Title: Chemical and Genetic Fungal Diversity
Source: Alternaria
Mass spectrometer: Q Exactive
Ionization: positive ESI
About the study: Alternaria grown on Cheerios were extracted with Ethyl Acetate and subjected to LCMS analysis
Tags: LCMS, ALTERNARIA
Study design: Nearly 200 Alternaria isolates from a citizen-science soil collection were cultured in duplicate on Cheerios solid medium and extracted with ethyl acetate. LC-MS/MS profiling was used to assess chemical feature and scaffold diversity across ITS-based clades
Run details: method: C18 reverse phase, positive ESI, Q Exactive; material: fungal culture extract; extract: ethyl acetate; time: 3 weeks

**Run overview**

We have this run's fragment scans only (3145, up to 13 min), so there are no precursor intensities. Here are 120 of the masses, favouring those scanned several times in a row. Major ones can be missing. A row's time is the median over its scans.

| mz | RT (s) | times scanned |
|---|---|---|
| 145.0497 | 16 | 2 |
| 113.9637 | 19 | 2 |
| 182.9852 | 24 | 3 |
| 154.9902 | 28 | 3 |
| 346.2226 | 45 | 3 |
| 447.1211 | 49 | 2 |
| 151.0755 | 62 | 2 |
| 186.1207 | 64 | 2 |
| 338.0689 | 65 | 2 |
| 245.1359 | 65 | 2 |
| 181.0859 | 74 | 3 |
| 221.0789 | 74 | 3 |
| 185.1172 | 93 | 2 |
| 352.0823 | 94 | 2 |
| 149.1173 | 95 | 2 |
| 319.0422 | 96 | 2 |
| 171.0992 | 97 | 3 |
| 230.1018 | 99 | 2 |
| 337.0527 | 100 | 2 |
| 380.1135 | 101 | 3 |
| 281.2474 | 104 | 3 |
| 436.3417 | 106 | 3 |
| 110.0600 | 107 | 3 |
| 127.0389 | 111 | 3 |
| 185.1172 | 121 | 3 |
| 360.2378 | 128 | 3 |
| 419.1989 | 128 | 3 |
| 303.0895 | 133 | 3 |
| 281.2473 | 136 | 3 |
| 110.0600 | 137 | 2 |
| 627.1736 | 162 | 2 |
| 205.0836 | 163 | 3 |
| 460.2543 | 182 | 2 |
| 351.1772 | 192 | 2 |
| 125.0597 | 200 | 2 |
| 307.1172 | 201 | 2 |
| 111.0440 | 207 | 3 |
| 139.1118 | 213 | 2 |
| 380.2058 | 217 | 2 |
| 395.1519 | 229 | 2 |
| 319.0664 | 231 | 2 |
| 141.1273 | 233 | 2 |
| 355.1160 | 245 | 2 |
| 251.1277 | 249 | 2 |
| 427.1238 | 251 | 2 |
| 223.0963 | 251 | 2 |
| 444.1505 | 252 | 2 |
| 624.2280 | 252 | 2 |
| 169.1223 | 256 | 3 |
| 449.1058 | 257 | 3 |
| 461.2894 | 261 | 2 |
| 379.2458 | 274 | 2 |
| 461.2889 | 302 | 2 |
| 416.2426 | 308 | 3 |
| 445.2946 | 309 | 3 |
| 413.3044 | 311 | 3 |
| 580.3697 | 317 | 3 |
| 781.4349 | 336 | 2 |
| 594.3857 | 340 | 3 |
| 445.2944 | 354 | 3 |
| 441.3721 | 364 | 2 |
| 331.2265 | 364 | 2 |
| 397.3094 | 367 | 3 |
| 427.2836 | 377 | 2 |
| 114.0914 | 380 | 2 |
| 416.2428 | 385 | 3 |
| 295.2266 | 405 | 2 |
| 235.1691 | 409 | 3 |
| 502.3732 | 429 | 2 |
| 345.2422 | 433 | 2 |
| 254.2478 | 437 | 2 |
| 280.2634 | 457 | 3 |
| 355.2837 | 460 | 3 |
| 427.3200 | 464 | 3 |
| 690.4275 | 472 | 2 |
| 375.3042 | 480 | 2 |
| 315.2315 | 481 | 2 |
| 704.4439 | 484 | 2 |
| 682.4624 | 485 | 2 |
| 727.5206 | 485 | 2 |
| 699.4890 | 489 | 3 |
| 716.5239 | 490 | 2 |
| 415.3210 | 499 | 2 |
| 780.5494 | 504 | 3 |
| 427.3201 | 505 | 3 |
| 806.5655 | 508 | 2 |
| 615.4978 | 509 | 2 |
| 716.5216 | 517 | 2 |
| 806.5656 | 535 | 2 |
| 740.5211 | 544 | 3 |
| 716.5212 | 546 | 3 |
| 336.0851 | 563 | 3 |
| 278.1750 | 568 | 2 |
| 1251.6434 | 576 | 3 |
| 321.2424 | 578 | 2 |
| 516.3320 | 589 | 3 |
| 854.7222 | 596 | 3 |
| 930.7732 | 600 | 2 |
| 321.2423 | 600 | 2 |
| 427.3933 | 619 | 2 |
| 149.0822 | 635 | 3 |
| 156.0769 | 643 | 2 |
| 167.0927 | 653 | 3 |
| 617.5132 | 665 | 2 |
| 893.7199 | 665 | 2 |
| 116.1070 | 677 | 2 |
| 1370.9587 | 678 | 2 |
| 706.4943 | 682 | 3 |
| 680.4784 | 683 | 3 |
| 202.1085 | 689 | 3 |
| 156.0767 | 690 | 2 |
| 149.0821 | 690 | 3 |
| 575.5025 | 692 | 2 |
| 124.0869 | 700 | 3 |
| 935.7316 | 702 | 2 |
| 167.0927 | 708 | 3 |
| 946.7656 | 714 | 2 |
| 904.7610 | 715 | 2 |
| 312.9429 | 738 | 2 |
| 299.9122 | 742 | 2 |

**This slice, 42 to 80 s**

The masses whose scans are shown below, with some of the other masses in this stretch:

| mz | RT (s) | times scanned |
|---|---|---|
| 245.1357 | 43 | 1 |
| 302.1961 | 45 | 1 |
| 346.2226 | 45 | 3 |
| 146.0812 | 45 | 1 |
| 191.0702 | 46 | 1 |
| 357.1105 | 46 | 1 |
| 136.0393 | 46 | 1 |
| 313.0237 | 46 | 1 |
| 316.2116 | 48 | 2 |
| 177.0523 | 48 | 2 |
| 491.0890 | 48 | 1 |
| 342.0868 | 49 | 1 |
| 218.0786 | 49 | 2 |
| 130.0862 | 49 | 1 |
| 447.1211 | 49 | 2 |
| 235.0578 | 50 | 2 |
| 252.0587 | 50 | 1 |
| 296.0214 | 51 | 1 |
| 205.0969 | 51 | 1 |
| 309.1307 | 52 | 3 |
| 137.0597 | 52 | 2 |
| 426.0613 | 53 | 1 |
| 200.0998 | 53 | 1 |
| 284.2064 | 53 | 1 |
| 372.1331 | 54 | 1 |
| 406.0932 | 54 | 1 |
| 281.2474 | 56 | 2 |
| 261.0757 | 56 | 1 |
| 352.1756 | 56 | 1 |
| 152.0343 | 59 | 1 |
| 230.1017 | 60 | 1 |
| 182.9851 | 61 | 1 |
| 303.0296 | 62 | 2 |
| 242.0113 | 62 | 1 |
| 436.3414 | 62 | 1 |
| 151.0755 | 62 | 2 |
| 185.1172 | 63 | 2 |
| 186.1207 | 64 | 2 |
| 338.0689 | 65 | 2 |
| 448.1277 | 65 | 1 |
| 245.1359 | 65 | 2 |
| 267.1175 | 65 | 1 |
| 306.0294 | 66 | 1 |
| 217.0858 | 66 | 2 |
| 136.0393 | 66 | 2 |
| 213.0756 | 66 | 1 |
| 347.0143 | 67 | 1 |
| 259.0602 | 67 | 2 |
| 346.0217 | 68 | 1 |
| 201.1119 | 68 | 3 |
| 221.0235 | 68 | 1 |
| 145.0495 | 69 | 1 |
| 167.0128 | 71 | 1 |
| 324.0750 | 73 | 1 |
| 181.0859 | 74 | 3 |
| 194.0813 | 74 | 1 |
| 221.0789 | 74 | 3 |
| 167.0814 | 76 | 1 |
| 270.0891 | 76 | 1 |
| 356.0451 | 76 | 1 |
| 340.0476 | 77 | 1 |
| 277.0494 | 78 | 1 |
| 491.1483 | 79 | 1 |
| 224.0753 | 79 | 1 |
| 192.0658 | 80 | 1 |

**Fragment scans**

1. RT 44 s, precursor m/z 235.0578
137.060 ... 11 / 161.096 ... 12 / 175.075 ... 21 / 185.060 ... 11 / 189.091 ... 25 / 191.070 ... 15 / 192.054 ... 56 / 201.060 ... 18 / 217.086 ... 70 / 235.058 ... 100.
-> Ion formula C10H12NaO5+; adduct and structure open. This ion alone may not settle the call. Much of the strong signal is not assigned to this ion.

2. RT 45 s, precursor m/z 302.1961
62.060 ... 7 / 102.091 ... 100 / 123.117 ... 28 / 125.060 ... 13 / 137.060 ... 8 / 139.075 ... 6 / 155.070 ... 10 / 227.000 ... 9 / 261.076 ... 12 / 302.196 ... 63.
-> [M+H]+ of C15H27NO5; best candidate, uncertain: CC1(C)CC(OC(=O)CCC(=O)O)CC(C)(C)N1CCO.
Fragment ions: 62.060 C2H8NO+; 102.091 C5H12NO+; 123.117 C9H15+; 125.060 C7H9O2+; 137.060 C8H9O2+; 139.075 C8H11O2+; 155.070 C8H11O3+; 302.196 precursor
Candidates for C15H27NO5 [M+H]+, with the chance of each: CC1(C)CC(OC(=O)CCC(=O)O)CC(C)(C)N1CCO 0.58; CC1(C)CC(O)CC(C)(C)N1CCOC(=O)CCC(=O)O 0.05; CCON1C(C)(C)CC(OC(=O)CCC(=O)O)CC1(C)C 0.04; CC(O)N1C(C)(C)CC(OC(=O)CCC(=O)O)CC1(C)C 0.03; not listed 0.30

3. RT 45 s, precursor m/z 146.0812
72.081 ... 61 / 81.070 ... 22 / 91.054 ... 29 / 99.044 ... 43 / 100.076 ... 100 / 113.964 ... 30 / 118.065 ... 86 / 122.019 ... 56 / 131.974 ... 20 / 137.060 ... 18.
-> Likely formula C6H11NO3 ([M+H]+, ion C6H12NO3+).

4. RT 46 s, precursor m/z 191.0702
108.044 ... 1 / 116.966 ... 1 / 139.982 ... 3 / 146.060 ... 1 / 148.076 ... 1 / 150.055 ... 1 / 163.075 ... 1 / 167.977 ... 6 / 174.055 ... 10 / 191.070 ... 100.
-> Best ion formula, uncertain: C11H11O3+. This scan alone may not settle the call.

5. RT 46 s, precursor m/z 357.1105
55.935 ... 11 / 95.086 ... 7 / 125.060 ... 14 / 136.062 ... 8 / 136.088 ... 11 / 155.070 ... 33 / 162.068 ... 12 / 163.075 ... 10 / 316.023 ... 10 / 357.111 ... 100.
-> Fragments with one fitting formula: 155.070 C8H11O3+, 136.062 C5H6N5+, 125.060 C7H9O2+, 95.086 C7H11+. Commonly read as 136.062 (protonated adenine), though other structures fit. Ranked ion formulas (unconfirmed): C16H14FN6O3+, score 0.23. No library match.

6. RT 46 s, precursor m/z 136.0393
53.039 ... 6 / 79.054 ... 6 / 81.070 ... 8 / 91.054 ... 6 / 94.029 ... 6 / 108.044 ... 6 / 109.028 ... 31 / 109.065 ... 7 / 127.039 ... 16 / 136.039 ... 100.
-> Ion formula C7H6NO2+; adduct and structure open.

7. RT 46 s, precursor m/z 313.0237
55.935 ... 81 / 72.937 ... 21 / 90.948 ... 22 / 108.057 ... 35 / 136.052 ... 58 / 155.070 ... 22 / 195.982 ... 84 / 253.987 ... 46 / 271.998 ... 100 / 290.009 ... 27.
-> Likely iron adduct ion: FeC11H15NO6+.

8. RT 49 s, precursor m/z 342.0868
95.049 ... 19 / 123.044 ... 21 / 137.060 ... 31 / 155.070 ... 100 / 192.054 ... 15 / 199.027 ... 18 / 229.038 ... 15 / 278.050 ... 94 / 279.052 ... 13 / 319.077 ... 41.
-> Fragments with one fitting formula: 155.070 C8H11O3+, 137.060 C8H9O2+, 123.044 C7H7O2+, 95.049 C6H7O+. Formula: undetermined. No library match.

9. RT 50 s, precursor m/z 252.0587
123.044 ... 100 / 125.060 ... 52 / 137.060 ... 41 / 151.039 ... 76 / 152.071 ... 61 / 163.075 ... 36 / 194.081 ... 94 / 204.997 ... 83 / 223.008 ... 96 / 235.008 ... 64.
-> Formula: undetermined. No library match.

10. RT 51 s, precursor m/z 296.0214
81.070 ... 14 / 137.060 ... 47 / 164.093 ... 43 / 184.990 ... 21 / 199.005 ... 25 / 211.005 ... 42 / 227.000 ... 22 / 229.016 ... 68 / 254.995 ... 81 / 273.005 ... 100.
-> Likely iron adduct ion: FeC11H14NO5+.

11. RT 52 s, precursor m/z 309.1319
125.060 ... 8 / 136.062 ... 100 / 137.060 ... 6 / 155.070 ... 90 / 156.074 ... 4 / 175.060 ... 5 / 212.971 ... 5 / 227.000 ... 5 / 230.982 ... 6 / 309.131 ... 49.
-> Best ion formula, uncertain: C16H21O6+. The call may need more than this one scan.

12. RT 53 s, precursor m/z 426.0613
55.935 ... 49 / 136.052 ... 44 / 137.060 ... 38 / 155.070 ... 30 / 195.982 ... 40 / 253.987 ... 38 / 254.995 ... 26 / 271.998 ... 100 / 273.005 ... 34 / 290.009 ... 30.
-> Fragments with one fitting formula: 155.070 C8H11O3+. Formula: undetermined. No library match.

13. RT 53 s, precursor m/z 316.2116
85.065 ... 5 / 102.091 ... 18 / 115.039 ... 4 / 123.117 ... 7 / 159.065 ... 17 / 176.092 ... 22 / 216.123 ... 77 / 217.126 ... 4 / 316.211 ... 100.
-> [M+H]+ of C16H29NO5; best candidate, uncertain: COC(=O)CCC(=O)OCCN1C(C)(C)CC(O)CC1(C)C.
Fragment ions: 85.065 C5H9O+; 102.091 C5H12NO+; 115.039 C5H7O3+; 123.117 C9H15+; 159.065 C7H11O4+; 176.092 C7H14NO4+; 216.123 C10H18NO4+; 316.211 precursor
Candidates for C16H29NO5 [M+H]+, with the chance of each: COC(=O)CCC(=O)OCCN1C(C)(C)CC(O)CC1(C)C 0.65; C=C(CC(=O)OC)OOCCN1C(C)(C)CC(O)CC1(C)C 0.06; COC(=O)CCC(=O)OCCN1C(C)(C)CCC(O)C1(C)C 0.03; not listed 0.26

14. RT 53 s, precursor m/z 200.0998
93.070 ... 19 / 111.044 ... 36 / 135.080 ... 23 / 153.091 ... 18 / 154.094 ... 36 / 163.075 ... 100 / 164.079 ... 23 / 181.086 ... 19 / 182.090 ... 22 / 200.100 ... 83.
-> Likely formula C10H14O4 ([M+H]+, ion C10H15O4+). What was isolated is the M+1 isotope of that ion.

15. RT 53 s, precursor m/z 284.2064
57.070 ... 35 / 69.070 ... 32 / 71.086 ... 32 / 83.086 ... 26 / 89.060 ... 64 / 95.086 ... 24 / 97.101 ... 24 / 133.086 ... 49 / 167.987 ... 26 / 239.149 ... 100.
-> Likely formula C12H26O6 ([M+NH4]+, ion C12H30NO6+).
Fragment ions: 57.070 C4H9+; 69.070 C5H9+; 71.086 C5H11+; 83.086 C6H11+; 89.060 C4H9O2+; 95.086 C7H11+; 97.101 C7H13+; 133.086 C6H13O3+; 239.149 C10H23O6+ loss of C2H7N
Candidates for C12H26O6 [M+NH4]+, with the chance of each: 3,6,9,12,15-Pentaoxaheptadecan-1-ol, CCOCCOCCOCCOCCOCCO 0.10; not listed 0.90

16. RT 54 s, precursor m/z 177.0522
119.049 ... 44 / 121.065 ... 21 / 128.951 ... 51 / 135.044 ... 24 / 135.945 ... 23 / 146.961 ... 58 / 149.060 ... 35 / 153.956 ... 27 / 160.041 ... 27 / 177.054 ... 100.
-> Fragments with one fitting formula: 121.065 C8H9O+. Formula: undetermined. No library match.

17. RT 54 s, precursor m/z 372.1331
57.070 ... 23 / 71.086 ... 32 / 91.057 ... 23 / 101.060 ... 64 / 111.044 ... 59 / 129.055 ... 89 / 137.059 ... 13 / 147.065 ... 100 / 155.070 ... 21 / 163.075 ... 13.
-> Fragments with one fitting formula: 155.070 C8H11O3+, 147.065 C6H11O4+, 129.055 C6H9O3+, 111.044 C6H7O2+, 101.060 C5H9O2+, 71.086 C5H11+, 57.070 C4H9+. Formula: undetermined. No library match.

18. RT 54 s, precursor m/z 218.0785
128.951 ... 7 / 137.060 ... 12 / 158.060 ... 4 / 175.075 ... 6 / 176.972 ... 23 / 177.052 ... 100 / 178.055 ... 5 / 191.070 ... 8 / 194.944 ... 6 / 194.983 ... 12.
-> Likely formula C10H13NO3 ([M+Na]+, ion C10H13NNaO3+).
Fragment ions: 137.060 C8H9O2+ loss of C2H4NNaO; 158.060 C10H8NO+; 177.052 C8H10NaO3+ loss of C2H3N

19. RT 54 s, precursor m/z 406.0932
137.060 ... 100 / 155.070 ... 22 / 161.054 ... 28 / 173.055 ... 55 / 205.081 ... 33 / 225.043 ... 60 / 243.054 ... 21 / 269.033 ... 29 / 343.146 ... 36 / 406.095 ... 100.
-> Formula: undetermined. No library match.

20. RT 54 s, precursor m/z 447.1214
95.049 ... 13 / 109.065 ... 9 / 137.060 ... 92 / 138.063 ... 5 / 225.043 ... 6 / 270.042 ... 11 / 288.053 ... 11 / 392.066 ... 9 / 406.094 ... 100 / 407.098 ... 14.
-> Reads as metal adduct ion.

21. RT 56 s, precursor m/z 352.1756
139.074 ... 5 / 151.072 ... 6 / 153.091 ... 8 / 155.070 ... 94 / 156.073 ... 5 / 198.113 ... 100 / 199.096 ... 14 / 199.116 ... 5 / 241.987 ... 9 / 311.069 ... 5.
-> Best ion formula, uncertain: C18H26NO6+.
Fragment ions: 153.091 C9H13O2+; 155.070 C8H11O3+; 198.113 C10H16NO3+; 199.096 C10H15O4+

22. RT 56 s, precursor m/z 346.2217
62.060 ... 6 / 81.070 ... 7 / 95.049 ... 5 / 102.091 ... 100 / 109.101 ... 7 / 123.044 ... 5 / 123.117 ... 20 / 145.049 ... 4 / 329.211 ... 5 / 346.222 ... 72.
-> Likely formula C17H31NO6 ([M+H]+, ion C17H32NO6+).
Fragment ions: 62.060 C2H8NO+; 81.070 C6H9+; 95.049 C6H7O+; 102.091 C5H12NO+; 109.101 C8H13+; 123.044 C7H7O2+; 123.117 C9H15+; 145.049 C6H9O4+; 346.222 precursor

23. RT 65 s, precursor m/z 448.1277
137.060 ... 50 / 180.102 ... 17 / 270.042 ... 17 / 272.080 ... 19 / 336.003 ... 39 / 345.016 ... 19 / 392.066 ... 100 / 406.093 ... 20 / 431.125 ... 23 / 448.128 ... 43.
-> Precursor loses C4H8 to 392.066. Ranked ion formulas (unconfirmed): C18H28NO8P2+, score 0.61. Assuming C18H28NO8P2+: assigned product ions: 392.066 C14H20NO8P2+, 336.003 C10H12NO8P2+, 272.080 C8H20NO5P2+, 180.102 C10H14NO2+, 137.060 C8H9O2+. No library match.

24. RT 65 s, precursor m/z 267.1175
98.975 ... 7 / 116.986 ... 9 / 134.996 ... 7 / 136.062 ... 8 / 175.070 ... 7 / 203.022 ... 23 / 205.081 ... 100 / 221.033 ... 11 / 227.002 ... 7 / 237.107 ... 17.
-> Likely formula C8H16N6O3 ([M+Na]+, ion C8H16N6NaO3+). This scan alone may not settle the call.
Fragment ions: 136.062 C5H6N5+; 205.081 C6H10N6NaO+ loss of C2H6O2; 237.107 C7H14N6NaO2+ loss of CH2O
Candidates for C8H16N6O3 [M+Na]+, with the chance of each: COCN(COC)c1nc(N)nc(NCO)n1 0.34; COCNc1nc(NCO)nc(NCOC)n1 0.07; COCNc1nc(N)nc(N(CO)COC)n1 0.04; not listed 0.55

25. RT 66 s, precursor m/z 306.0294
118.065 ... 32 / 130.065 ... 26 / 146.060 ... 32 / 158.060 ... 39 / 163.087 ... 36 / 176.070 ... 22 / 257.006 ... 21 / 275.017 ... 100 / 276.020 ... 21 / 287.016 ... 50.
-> Fragments with one fitting formula: 130.065 C9H8N+, 118.065 C8H8N+. Commonly read as 130.065 (indole methylene), though other structures fit. Formula: undetermined. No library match.

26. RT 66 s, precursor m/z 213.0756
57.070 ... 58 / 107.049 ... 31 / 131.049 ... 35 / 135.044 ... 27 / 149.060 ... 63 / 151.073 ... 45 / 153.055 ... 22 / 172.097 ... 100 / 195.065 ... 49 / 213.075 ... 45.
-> Precursor loses H2O to 195.065, C2H4O2 to 153.055, CH2O2 + H2O to 149.060. Fragments with one fitting formula: 153.055 C8H9O3+, 107.049 C7H7O+, 57.070 C4H9+. Formula: undetermined. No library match.

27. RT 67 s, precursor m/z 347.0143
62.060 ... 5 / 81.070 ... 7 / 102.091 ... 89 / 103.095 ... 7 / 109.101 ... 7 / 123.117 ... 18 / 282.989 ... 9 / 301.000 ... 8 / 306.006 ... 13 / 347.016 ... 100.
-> Fragments with one fitting formula: 123.117 C9H15+, 109.101 C8H13+, 102.091 C5H12NO+, 81.070 C6H9+, 62.060 C2H8NO+. Formula: undetermined. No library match.

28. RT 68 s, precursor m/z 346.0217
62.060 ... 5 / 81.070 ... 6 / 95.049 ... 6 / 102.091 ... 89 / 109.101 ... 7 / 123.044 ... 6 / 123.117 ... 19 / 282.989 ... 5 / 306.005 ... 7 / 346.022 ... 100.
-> Fragments with one fitting formula: 123.117 C9H15+, 123.044 C7H7O2+, 109.101 C8H13+, 102.091 C5H12NO+, 95.049 C6H7O+, 81.070 C6H9+, 62.060 C2H8NO+. Ranked ion formulas (unconfirmed): C10H15NNaO7P2+, score 0.11; C12H17BrN3O2S+, score 0.09. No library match.

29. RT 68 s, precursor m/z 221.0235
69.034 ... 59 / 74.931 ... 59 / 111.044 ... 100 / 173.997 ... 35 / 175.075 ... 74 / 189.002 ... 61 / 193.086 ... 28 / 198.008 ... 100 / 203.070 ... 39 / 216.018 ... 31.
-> Likely calcium adduct ion: CaC5H12N3O2Cl+.

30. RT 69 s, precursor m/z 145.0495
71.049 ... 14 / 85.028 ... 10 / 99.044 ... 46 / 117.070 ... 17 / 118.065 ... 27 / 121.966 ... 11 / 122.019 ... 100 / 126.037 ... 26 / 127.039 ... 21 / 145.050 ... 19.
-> Ion formula C6H9O4+; adduct and structure open. This scan alone may not settle the call.

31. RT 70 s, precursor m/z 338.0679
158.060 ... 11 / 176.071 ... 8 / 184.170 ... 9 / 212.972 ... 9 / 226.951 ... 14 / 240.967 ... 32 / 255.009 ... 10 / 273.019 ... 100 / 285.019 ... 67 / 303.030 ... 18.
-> Likely formula C12H14Cl2N2O4 ([M+NH4]+, ion C12H18Cl2N3O4+). Likely class: Benzene and substituted derivatives.
Fragment ions: 158.060 C10H8NO+; 176.071 C10H10NO2+; 212.972 C6H7Cl2O4+; 255.009 C11H9Cl2N2O+; 273.019 C11H11Cl2N2O2+; 285.019 C12H11Cl2N2O2+ loss of 2 H2O + NH3; 303.030 C12H13Cl2N2O3+ loss of H2O + NH3
Candidates for C12H14Cl2N2O4 [M+NH4]+, with the chance of each: NC(=O)c1ccc(C(O)C(CO)NC(=O)C(Cl)Cl)cc1 0.18; O=CNc1ccc(C(O)C(CO)NC(=O)C(Cl)Cl)cc1 (in silico) 0.12; not listed 0.70

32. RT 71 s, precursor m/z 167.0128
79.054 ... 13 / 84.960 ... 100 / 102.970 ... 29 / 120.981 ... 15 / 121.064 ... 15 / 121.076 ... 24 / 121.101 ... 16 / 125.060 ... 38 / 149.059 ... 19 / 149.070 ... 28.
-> Likely calcium adduct ion: CaC5H7N2O2+. This scan alone may not settle the call.

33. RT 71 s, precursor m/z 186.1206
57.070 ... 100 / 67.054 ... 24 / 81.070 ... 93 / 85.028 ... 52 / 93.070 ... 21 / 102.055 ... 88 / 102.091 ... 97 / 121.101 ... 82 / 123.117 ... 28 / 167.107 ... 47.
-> Likely formula C10H16O3 ([M+H]+, ion C10H17O3+). What was isolated is the M+1 isotope of that ion.

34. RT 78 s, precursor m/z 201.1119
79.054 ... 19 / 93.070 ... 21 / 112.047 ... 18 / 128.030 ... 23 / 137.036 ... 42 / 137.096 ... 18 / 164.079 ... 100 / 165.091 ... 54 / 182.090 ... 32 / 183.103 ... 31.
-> Best ion formula, uncertain: C10H17O4+.

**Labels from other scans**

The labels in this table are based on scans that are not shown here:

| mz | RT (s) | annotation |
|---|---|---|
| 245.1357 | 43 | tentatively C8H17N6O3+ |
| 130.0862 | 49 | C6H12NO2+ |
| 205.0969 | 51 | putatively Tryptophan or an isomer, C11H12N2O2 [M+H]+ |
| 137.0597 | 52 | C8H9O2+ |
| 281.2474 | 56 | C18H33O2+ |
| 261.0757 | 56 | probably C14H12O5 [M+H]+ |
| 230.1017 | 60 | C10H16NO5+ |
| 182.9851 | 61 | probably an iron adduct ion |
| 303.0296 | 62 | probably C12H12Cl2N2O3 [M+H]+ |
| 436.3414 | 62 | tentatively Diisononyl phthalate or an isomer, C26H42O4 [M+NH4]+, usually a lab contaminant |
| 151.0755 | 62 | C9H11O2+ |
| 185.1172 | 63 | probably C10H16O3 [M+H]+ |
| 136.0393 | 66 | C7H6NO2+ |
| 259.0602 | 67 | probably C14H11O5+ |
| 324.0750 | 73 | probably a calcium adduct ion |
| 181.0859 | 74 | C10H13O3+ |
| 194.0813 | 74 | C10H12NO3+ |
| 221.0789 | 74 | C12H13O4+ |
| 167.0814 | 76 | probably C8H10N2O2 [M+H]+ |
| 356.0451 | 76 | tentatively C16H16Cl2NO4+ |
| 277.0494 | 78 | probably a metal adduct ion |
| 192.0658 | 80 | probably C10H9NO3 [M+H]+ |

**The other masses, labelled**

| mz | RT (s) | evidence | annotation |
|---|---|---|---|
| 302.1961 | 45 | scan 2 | tentatively CC1(C)CC(OC(=O)CCC(=O)O)CC(C)(C)N1CCO, C15H27NO5 [M+H]+, usually a lab contaminant |
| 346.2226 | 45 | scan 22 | probably C17H31NO6 [M+H]+ |
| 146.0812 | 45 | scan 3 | probably C6H11NO3 [M+H]+ |
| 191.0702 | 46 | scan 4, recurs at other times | tentatively C11H11O3+ (perhaps background, or a peak's tail) |
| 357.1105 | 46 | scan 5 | unlabelled |
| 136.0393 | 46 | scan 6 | probably C7H6NO2+ |
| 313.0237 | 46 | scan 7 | probably an iron adduct ion |
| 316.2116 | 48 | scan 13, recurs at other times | tentatively COC(=O)CCC(=O)OCCN1C(C)(C)CC(O)CC1(C)C, C16H29NO5 [M+H]+, usually a lab contaminant (perhaps background, or a peak's tail) |
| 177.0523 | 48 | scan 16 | unlabelled |
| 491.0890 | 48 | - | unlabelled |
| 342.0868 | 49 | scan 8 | unlabelled |
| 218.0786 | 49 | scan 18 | probably C10H13NO3 [M+Na]+ |
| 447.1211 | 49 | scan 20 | probably a metal adduct ion |
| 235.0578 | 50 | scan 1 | probably C10H12NaO5+ (the spectrum may be mixed) |
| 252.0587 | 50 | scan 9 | unlabelled |
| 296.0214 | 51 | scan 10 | probably an iron adduct ion |
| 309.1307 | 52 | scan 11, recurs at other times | tentatively C16H21O6+ (perhaps background, or a peak's tail) |
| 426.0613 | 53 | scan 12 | unlabelled |
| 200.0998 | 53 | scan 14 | perhaps an isotope peak of C10H15O4+ |
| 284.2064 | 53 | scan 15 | probably C12H26O6 [M+NH4]+ |
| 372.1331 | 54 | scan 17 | unlabelled |
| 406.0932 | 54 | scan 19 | unlabelled |
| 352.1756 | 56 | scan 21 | tentatively C18H26NO6+ |
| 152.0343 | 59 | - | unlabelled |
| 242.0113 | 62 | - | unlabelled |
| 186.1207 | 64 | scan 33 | perhaps an isotope peak of C10H17O3+ |
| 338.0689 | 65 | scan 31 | probably C12H14Cl2N2O4 [M+NH4]+ |
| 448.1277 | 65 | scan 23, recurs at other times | unlabelled (perhaps background, or a peak's tail) |
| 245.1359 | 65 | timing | probably [M+H]+ of the molecule that gives 267.1175 (C8H16N6O3) |
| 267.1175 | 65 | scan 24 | probably C8H16N6O3 [M+Na]+ |
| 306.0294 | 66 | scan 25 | unlabelled |
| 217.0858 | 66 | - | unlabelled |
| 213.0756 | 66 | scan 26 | unlabelled |
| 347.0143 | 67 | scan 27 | unlabelled |
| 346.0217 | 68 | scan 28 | unlabelled |
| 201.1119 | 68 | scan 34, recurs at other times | tentatively C10H17O4+ (perhaps background, or a peak's tail) |
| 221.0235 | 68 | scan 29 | probably a calcium adduct ion |
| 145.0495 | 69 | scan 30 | probably C6H9O4+ |
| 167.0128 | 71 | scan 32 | probably a calcium adduct ion |
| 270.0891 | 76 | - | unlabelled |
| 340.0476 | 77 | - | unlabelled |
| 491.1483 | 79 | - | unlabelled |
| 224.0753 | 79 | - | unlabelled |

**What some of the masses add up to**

- At 65 s, 2 masses probably come from one molecule, C8H16N6O3: 267.1175 [M+Na]+ and 245.1359 [M+H]+.